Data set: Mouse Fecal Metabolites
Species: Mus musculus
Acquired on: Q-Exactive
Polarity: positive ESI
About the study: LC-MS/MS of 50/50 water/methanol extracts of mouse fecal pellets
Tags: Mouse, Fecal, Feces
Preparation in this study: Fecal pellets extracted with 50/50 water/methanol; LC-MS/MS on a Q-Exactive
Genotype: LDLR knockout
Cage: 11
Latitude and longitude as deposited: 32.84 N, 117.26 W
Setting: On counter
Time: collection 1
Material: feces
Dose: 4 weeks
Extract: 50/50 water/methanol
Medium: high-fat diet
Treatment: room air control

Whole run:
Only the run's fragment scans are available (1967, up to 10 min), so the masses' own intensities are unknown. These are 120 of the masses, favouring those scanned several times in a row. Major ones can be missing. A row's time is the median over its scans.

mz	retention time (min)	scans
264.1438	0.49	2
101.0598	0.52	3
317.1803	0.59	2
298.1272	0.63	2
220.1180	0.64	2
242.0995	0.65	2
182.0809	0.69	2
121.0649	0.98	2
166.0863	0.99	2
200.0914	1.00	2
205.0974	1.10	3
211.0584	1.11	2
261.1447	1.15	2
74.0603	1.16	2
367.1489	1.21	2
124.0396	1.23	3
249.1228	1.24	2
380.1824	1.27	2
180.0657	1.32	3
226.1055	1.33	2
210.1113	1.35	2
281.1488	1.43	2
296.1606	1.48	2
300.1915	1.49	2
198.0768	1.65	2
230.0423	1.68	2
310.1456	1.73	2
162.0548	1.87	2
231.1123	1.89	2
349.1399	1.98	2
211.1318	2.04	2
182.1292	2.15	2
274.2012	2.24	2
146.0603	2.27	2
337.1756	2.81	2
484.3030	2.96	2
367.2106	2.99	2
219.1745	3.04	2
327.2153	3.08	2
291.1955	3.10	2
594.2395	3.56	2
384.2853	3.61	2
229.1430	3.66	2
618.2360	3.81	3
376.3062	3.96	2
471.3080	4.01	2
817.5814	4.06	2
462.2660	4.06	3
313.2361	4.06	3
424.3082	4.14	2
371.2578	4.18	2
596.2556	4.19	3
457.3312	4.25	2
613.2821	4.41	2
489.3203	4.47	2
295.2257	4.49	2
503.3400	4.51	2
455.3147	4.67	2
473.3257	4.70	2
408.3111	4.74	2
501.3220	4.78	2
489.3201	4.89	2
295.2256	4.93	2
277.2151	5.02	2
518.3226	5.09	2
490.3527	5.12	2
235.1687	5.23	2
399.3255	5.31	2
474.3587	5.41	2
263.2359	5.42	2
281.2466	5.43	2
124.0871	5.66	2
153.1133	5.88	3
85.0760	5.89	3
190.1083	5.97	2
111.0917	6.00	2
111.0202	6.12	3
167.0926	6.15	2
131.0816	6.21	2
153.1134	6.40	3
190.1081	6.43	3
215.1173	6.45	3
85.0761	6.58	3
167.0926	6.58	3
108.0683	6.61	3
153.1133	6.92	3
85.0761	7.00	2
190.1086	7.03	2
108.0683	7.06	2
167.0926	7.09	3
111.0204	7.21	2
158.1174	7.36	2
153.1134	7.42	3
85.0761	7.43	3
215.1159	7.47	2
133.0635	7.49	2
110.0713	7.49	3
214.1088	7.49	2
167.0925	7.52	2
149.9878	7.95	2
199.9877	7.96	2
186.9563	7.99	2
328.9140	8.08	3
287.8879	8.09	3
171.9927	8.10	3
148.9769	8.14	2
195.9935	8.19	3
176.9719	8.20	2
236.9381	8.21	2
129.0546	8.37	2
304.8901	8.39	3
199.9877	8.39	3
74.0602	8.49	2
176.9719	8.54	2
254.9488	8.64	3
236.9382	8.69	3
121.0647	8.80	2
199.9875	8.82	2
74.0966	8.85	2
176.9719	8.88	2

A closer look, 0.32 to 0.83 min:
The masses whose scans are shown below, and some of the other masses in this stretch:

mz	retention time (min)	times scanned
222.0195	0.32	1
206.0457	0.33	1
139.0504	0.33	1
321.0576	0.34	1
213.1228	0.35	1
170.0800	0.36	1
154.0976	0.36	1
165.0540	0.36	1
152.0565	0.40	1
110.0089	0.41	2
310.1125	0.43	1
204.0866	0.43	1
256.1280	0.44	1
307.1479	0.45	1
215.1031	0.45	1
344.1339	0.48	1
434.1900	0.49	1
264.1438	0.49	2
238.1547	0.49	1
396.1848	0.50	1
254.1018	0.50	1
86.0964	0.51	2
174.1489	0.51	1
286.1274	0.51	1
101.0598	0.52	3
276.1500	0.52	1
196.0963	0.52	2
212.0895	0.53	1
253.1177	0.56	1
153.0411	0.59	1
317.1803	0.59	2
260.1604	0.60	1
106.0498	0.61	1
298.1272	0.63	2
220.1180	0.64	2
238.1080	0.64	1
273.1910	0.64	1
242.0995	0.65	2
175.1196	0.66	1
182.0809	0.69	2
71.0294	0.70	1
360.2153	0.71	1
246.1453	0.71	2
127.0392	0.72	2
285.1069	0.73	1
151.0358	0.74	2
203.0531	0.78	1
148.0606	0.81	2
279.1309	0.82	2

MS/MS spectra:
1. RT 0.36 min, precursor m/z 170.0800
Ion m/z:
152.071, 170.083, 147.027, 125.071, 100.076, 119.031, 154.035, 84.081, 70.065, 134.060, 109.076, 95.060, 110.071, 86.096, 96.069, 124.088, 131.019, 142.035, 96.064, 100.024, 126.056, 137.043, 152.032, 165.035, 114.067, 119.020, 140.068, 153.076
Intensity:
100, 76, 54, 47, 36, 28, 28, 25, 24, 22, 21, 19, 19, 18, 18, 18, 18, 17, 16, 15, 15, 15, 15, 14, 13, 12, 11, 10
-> Ion C8H12NO3+, likely [M+H]+ of C8H11NO3; structure open.

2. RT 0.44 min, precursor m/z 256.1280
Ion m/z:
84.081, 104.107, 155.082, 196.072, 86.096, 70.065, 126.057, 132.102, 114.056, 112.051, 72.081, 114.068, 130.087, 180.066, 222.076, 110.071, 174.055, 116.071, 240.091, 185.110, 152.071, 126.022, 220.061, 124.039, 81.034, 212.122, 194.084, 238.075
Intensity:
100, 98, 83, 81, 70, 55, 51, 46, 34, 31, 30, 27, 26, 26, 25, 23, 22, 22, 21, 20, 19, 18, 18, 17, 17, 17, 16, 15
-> Tentative composition C11H18N3O4+. This ion alone may not settle the call.
Peaks:
  196.072 C8H10N3O3+ (loss of C3H8O)
  180.066 C9H10NO3+ (loss of C2H8N2O)
  174.055 C10H8NO2+
  155.082 C7H11N2O2+
  152.071 C8H10NO2+
  132.102 C6H14NO2+
  130.087 C6H12NO2+
  126.057 C6H8NO2+
  124.039 C6H6NO2+
  116.071 C5H10NO2+
  114.056 C5H8NO2+
  112.051 C4H6N3O+
  110.071 C5H8N3+
  104.107 C5H14NO+
  86.096 C5H12N+
  84.081 C5H10N+
  81.034 C5H5O+
  72.081 C4H10N+
  70.065 C4H8N+

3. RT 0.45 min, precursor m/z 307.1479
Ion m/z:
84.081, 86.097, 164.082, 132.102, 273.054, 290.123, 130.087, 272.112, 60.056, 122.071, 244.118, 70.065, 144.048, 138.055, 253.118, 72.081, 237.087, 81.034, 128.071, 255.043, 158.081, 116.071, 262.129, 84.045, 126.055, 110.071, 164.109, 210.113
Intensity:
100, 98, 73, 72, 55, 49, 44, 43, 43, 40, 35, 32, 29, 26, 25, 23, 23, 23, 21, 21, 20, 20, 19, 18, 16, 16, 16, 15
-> Ion C12H23N2O7+, likely [M+H]+ of C12H22N2O7; structure open. A better scan would help confirm this.
Peaks:
  290.123 C12H20NO7+ (loss of NH3)
  272.112 C12H18NO6+ (loss of H2O + NH3)
  262.129 C11H20NO6+ (loss of CH3NO)
  253.118 C12H17N2O4+ (loss of 3 H2O)
  244.118 C11H18NO5+ (loss of CH5NO2)
  237.087 C11H13N2O4+
  210.113 C11H16NO3+
  158.081 C7H12NO3+
  138.055 C7H8NO2+
  132.102 C6H14NO2+
  130.087 C6H12NO2+
  128.071 C6H10NO2+
  126.055 C6H8NO2+
  116.071 C5H10NO2+
  86.097 C5H12N+
  84.081 C5H10N+
  84.045 C4H6NO+
  81.034 C5H5O+
  72.081 C4H10N+
  70.065 C4H8N+

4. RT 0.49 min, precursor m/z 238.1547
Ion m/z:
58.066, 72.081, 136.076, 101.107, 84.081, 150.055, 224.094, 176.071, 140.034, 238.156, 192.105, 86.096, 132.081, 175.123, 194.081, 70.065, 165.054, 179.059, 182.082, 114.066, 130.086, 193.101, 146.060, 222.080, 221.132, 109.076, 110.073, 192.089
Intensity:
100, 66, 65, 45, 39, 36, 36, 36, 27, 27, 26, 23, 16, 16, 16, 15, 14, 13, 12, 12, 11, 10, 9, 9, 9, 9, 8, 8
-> Ion C12H20N3O2+, likely [M+H]+ of C12H19N3O2; structure open.
Peaks:
  238.156 C12H20N3O2+ (precursor)
  175.123 C11H15N2+ (loss of CH5NO2)
  150.055 C8H8NO2+ (loss of C4H12N2)
  146.060 C9H8NO+
  136.076 C8H10NO+
  132.081 C9H10N+
  130.086 C6H12NO2+
  114.066 C4H8N3O+
  109.076 C6H9N2+
  101.107 C5H13N2+
  86.096 C5H12N+
  84.081 C5H10N+
  72.081 C4H10N+
  70.065 C4H8N+
  58.066 C3H8N+

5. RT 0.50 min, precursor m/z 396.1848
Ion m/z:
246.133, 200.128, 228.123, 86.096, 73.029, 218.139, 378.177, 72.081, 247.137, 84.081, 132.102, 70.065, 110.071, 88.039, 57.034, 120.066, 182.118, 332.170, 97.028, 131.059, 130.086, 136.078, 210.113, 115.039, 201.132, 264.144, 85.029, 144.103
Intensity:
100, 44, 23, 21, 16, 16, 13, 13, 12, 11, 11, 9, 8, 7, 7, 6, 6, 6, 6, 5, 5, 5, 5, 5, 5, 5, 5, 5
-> Ion C16H30NO10+, likely [M+H]+ of C16H29NO10; structure open.
Peaks:
  378.177 C16H28NO9+ (loss of H2O)
  332.170 C15H26NO7+ (loss of CH2O2 + H2O)
  264.144 C11H22NO6+
  246.133 C11H20NO5+
  228.123 C11H18NO4+
  218.139 C10H20NO4+
  210.113 C11H16NO3+
  200.128 C10H18NO3+
  182.118 C10H16NO2+
  144.103 C7H14NO2+
  132.102 C6H14NO2+
  130.086 C6H12NO2+
  120.066 C4H10NO3+
  115.039 C5H7O3+
  97.028 C5H5O2+
  88.039 C3H6NO2+
  86.096 C5H12N+
  85.029 C4H5O2+
  84.081 C5H10N+
  73.029 C3H5O2+
  72.081 C4H10N+
  70.065 C4H8N+
  57.034 C3H5O+

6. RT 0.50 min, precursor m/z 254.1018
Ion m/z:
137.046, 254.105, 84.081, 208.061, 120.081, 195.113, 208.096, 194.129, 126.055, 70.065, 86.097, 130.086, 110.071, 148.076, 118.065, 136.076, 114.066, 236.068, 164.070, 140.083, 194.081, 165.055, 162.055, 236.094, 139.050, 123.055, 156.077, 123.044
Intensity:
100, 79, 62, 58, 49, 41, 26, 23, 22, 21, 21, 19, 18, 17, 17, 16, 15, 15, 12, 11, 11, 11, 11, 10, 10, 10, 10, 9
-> Tentative composition C12H16NO5+.
Peaks:
  254.105 C12H16NO5+ (precursor)
  236.094 C12H14NO4+ (loss of H2O)
  208.096 C11H14NO3+ (loss of CH2O2)
  208.061 C10H10NO4+ (loss of C2H6O)
  194.081 C10H12NO3+ (loss of C2H4O2)
  165.055 C9H9O3+ (loss of C3H7NO2)
  164.070 C9H10NO2+ (loss of C3H6O3)
  162.055 C9H8NO2+ (loss of C3H8O3)
  148.076 C9H10NO+
  137.046 C4H9O5+
  136.076 C8H10NO+
  130.086 C6H12NO2+
  126.055 C6H8NO2+
  123.044 C7H7O2+
  120.081 C8H10N+
  118.065 C8H8N+
  86.097 C5H12N+
  84.081 C5H10N+
  70.065 C4H8N+

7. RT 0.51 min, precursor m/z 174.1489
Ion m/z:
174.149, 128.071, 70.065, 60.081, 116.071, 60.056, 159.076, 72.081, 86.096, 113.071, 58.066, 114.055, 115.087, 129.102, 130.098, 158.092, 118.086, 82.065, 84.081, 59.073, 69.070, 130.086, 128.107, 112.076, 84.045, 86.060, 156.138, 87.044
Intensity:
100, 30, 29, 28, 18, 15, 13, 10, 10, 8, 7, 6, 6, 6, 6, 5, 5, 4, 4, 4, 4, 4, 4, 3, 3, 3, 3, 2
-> Ion formula C9H20NO2+; adduct and structure open.
Peaks:
  174.149 C9H20NO2+ (precursor)
  156.138 C9H18NO+ (loss of H2O)
  130.086 C6H12NO2+ (loss of C3H8)
  128.107 C7H14NO+ (loss of C2H6O)
  118.086 C5H12NO2+ (loss of C4H8)
  116.071 C5H10NO2+ (loss of C4H10)
  112.076 C6H10NO+
  87.044 C4H7O2+ (loss of C5H13N)
  86.096 C5H12N+ (loss of C4H8O2)
  86.060 C4H8NO+ (loss of C5H12O)
  84.081 C5H10N+ (loss of C4H10O2)
  84.045 C4H6NO+
  82.065 C5H8N+
  72.081 C4H10N+
  70.065 C4H8N+
  69.070 C5H9+
  60.081 C3H10N+
  58.066 C3H8N+

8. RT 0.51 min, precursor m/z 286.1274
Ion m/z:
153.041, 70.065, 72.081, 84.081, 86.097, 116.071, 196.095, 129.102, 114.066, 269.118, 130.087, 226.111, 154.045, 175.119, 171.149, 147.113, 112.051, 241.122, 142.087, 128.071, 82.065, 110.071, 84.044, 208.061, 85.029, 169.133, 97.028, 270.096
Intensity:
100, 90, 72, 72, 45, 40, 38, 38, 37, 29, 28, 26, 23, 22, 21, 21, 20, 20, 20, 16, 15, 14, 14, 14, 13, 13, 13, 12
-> Low-mass fragments fit 116.071 C5H10NO2+, 86.097 C5H12N+, 85.029 C4H5O2+, 84.081 C5H10N+, 84.044 C4H6NO+, 82.065 C5H8N+, 72.081 C4H10N+, 70.065 C4H8N+. Formula: undetermined. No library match.

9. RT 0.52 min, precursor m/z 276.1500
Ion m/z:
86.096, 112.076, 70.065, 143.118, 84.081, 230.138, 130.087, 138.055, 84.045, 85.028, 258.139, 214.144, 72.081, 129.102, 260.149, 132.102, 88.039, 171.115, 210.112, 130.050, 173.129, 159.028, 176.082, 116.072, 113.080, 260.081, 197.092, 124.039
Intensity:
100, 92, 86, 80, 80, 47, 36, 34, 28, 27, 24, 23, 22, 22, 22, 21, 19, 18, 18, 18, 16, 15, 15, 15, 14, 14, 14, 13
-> Mass differences fit H2O to 258.139. Low-mass fragments fit 116.072 C5H10NO2+, 88.039 C3H6NO2+, 86.096 C5H12N+, 84.081 C5H10N+, 84.045 C4H6NO+, 72.081 C4H10N+, 70.065 C4H8N+. Formula: undetermined. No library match.

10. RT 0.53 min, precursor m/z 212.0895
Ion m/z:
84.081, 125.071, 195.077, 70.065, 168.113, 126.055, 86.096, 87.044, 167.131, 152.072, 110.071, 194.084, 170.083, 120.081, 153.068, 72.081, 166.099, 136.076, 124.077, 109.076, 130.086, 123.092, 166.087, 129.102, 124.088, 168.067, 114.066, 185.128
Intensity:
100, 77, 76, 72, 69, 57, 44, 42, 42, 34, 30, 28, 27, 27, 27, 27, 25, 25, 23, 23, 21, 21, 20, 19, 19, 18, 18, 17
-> Low-mass fragments fit 109.076 C6H9N2+, 87.044 C4H7O2+, 86.096 C5H12N+, 84.081 C5H10N+, 72.081 C4H10N+, 70.065 C4H8N+. Formula: undetermined. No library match.

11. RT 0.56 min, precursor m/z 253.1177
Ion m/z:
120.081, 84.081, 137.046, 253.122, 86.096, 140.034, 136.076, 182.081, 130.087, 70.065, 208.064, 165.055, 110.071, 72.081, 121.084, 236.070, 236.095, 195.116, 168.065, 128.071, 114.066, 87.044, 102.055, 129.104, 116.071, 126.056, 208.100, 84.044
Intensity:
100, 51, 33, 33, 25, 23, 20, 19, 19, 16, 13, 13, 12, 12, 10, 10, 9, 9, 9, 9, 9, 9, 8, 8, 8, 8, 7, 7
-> Tentative composition C12H17N2O4+.
Peaks:
  182.081 C9H12NO3+ (loss of C3H5NO)
  168.065 C8H10NO3+ (loss of C4H7NO)
  165.055 C9H9O3+ (loss of C3H8N2O)
  140.034 C6H6NO3+
  136.076 C8H10NO+
  130.087 C6H12NO2+
  129.104 C6H13N2O+
  128.071 C6H10NO2+
  126.056 C6H8NO2+
  120.081 C8H10N+
  116.071 C5H10NO2+
  102.055 C4H8NO2+
  87.044 C4H7O2+
  86.096 C5H12N+
  84.081 C5H10N+
  84.044 C4H6NO+
  72.081 C4H10N+
  70.065 C4H8N+

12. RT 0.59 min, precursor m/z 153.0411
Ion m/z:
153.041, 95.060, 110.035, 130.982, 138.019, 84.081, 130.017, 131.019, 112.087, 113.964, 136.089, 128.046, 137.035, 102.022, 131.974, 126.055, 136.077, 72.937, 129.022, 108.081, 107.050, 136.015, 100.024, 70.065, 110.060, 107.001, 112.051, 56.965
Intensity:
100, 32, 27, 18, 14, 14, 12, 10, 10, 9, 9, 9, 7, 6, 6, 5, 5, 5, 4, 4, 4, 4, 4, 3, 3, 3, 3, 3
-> Tentative composition C5H5N4O2+. A better scan would help confirm this.

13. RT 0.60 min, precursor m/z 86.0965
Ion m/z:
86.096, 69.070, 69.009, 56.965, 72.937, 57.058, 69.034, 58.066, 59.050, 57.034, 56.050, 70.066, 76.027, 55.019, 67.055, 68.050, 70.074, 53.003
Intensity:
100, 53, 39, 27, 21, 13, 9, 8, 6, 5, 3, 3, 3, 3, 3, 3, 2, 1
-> Ion C5H12N+, likely [M+H]+ of C5H11N; structure open.

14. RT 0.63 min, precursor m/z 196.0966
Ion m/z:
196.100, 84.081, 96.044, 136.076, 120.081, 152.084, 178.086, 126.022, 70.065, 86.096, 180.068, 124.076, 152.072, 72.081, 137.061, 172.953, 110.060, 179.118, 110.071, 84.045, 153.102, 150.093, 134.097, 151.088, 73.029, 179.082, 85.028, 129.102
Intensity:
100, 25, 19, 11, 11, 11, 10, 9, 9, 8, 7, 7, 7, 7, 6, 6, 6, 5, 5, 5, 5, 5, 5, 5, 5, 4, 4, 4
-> Mass differences fit H2O to 178.086, C2H4O2 to 136.076. Ranked ion formulas (unconfirmed): C10H14NO3+ 0.85. If right, neutral C10H13NO3, [M+H]+. Assuming C10H14NO3+: peaks explained: 178.086 C10H12NO2+, 152.072 C8H10NO2+, 136.076 C8H10NO+, 134.097 C9H12N+, 124.076 C7H10NO+, 120.081 C8H10N+, 110.060 C6H8NO+, 96.044 C5H6NO+, 85.028 C4H5O2+, 84.081 C5H10N+, 84.045 C4H6NO+, 73.029 C3H5O2+, 72.081 C4H10N+, 70.065 C4H8N+. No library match.

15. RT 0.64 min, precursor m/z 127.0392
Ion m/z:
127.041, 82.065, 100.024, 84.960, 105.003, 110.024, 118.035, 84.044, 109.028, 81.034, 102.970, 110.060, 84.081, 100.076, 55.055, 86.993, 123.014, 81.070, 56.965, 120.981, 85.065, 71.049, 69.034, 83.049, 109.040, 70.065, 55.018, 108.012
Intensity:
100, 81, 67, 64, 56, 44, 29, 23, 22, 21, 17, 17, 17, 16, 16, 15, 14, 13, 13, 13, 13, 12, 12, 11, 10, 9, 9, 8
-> Mass differences fit H2O to 109.028, CO2 to 83.049, CH2O2 to 81.034. Low-mass fragments fit 55.055 C4H7+, 55.018 C3H3O+. Formula: undetermined. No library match.

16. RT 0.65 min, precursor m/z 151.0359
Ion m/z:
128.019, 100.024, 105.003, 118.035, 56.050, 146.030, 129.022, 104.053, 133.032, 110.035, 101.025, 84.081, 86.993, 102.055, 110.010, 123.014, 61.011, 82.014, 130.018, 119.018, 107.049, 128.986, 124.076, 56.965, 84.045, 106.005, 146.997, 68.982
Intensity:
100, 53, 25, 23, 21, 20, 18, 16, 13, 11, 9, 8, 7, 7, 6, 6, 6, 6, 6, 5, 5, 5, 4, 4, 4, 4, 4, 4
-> Probably not a sample metabolite as such: magnesium adduct ion, MgC5H7N2O2+.

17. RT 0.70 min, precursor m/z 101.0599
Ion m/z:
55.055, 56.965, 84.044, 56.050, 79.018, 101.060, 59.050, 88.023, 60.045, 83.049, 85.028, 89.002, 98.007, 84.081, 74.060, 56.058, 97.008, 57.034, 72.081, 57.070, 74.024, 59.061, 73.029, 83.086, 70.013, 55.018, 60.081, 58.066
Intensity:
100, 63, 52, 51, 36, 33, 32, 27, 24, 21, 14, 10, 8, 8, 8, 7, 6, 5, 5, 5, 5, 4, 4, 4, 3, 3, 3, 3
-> Ion C5H9O2+, likely [M+H]+ of C5H8O2; structure open. Some main peaks are unassigned, so the spectrum may be mixed.

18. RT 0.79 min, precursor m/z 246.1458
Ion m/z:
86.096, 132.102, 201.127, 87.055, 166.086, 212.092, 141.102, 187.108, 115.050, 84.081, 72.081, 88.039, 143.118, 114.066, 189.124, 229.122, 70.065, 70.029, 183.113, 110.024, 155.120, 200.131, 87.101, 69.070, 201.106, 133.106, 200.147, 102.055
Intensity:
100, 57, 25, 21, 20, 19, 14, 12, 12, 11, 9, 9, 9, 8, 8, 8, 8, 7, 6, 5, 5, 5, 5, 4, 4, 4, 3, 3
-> Ion C10H20N3O4+, likely [M+H]+ of C10H19N3O4; structure open. Class: Carboxylic acids and derivatives.
Structure candidates for C10H19N3O4 [M+H]+, most likely first:
  Asn-Leu, CC(C)CC(NC(=O)C(N)CC(N)=O)C(=O)O, p=12%
  Asparaginyl-Isoleucine, CCC(C)C(NC(=O)C(N)CC(N)=O)C(=O)O, p=4%
  something else, p=84%
Peaks:
  189.124 C8H17N2O3+ (loss of C2H3NO)
  187.108 C8H15N2O3+ (loss of C2H5NO)
  183.113 C9H15N2O2+ (loss of CH5NO2)
  166.086 C9H12NO2+
  143.118 C7H15N2O+
  141.102 C7H13N2O+
  132.102 C6H14NO2+
  115.050 C4H7N2O2+
  114.066 C4H8N3O+
  110.024 C5H4NO2+
  88.039 C3H6NO2+
  87.055 C3H7N2O+
  86.096 C5H12N+
  84.081 C5H10N+
  72.081 C4H10N+
  70.065 C4H8N+
  70.029 C3H4NO+
  69.070 C5H9+

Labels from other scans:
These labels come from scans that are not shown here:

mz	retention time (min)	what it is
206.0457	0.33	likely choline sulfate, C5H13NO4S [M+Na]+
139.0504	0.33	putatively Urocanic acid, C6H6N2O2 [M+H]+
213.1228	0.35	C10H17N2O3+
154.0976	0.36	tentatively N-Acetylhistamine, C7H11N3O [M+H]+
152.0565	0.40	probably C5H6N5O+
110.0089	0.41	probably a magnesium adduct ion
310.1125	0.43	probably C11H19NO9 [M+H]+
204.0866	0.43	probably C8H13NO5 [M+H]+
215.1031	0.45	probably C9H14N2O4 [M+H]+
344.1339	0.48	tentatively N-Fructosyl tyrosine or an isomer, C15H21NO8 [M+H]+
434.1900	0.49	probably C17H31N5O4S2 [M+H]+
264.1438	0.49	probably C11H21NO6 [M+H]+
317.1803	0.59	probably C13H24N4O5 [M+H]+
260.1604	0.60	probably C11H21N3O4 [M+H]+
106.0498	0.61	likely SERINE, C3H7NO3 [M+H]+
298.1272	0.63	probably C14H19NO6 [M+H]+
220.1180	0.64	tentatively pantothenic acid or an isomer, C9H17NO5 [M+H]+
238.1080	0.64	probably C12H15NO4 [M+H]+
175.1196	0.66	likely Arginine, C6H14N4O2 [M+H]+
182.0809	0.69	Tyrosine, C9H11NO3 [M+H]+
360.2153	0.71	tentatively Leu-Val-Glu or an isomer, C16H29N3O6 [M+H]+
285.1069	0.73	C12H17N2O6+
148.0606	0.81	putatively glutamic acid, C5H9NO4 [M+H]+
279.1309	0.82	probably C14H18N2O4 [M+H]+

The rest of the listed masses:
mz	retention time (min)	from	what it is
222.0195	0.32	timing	probably [M+K]+ of the molecule that gives 206.0457 (likely choline sulfate)
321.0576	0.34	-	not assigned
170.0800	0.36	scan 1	probably C8H11NO3 [M+H]+
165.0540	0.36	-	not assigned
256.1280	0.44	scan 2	tentatively C11H18N3O4+
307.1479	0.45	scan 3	probably C12H22N2O7 [M+H]+
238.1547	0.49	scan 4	probably C12H19N3O2 [M+H]+
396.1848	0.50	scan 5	probably C16H29NO10 [M+H]+
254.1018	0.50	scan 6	tentatively C12H16NO5+
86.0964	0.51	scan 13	probably C5H11N [M+H]+
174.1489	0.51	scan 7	C9H20NO2+
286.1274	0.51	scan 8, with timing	probably [M+Na]+ of the molecule that gives 264.1438 (C11H21NO6)
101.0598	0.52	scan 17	probably C5H8O2 [M+H]+ (the spectrum may be mixed)
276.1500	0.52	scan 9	not assigned
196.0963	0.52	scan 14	not assigned
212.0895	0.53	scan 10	not assigned
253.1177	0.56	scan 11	tentatively C12H17N2O4+
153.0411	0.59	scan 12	tentatively C5H5N4O2+
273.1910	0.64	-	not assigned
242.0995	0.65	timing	probably [M+Na]+ of the molecule that gives 220.1180 (tentatively pantothenic acid or an isomer)
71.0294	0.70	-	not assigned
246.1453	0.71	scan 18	probably C10H19N3O4 [M+H]+
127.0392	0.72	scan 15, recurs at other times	not assigned (perhaps background, or a peak's tail)
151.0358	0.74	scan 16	probably a magnesium adduct ion
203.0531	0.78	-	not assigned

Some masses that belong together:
- At 0.33 min, 2 masses probably come from one molecule, likely choline sulfate (C5H13NO4S): 206.0457 [M+Na]+ and 222.0195 [M+K]+.
- At 0.49 min, 2 masses probably come from one molecule, C11H21NO6: 264.1438 [M+H]+ and 286.1274 [M+Na]+.
- At 0.64 min, 2 masses probably come from one molecule, tentatively pantothenic acid or an isomer (C9H17NO5): 220.1180 [M+H]+ and 242.0995 [M+Na]+.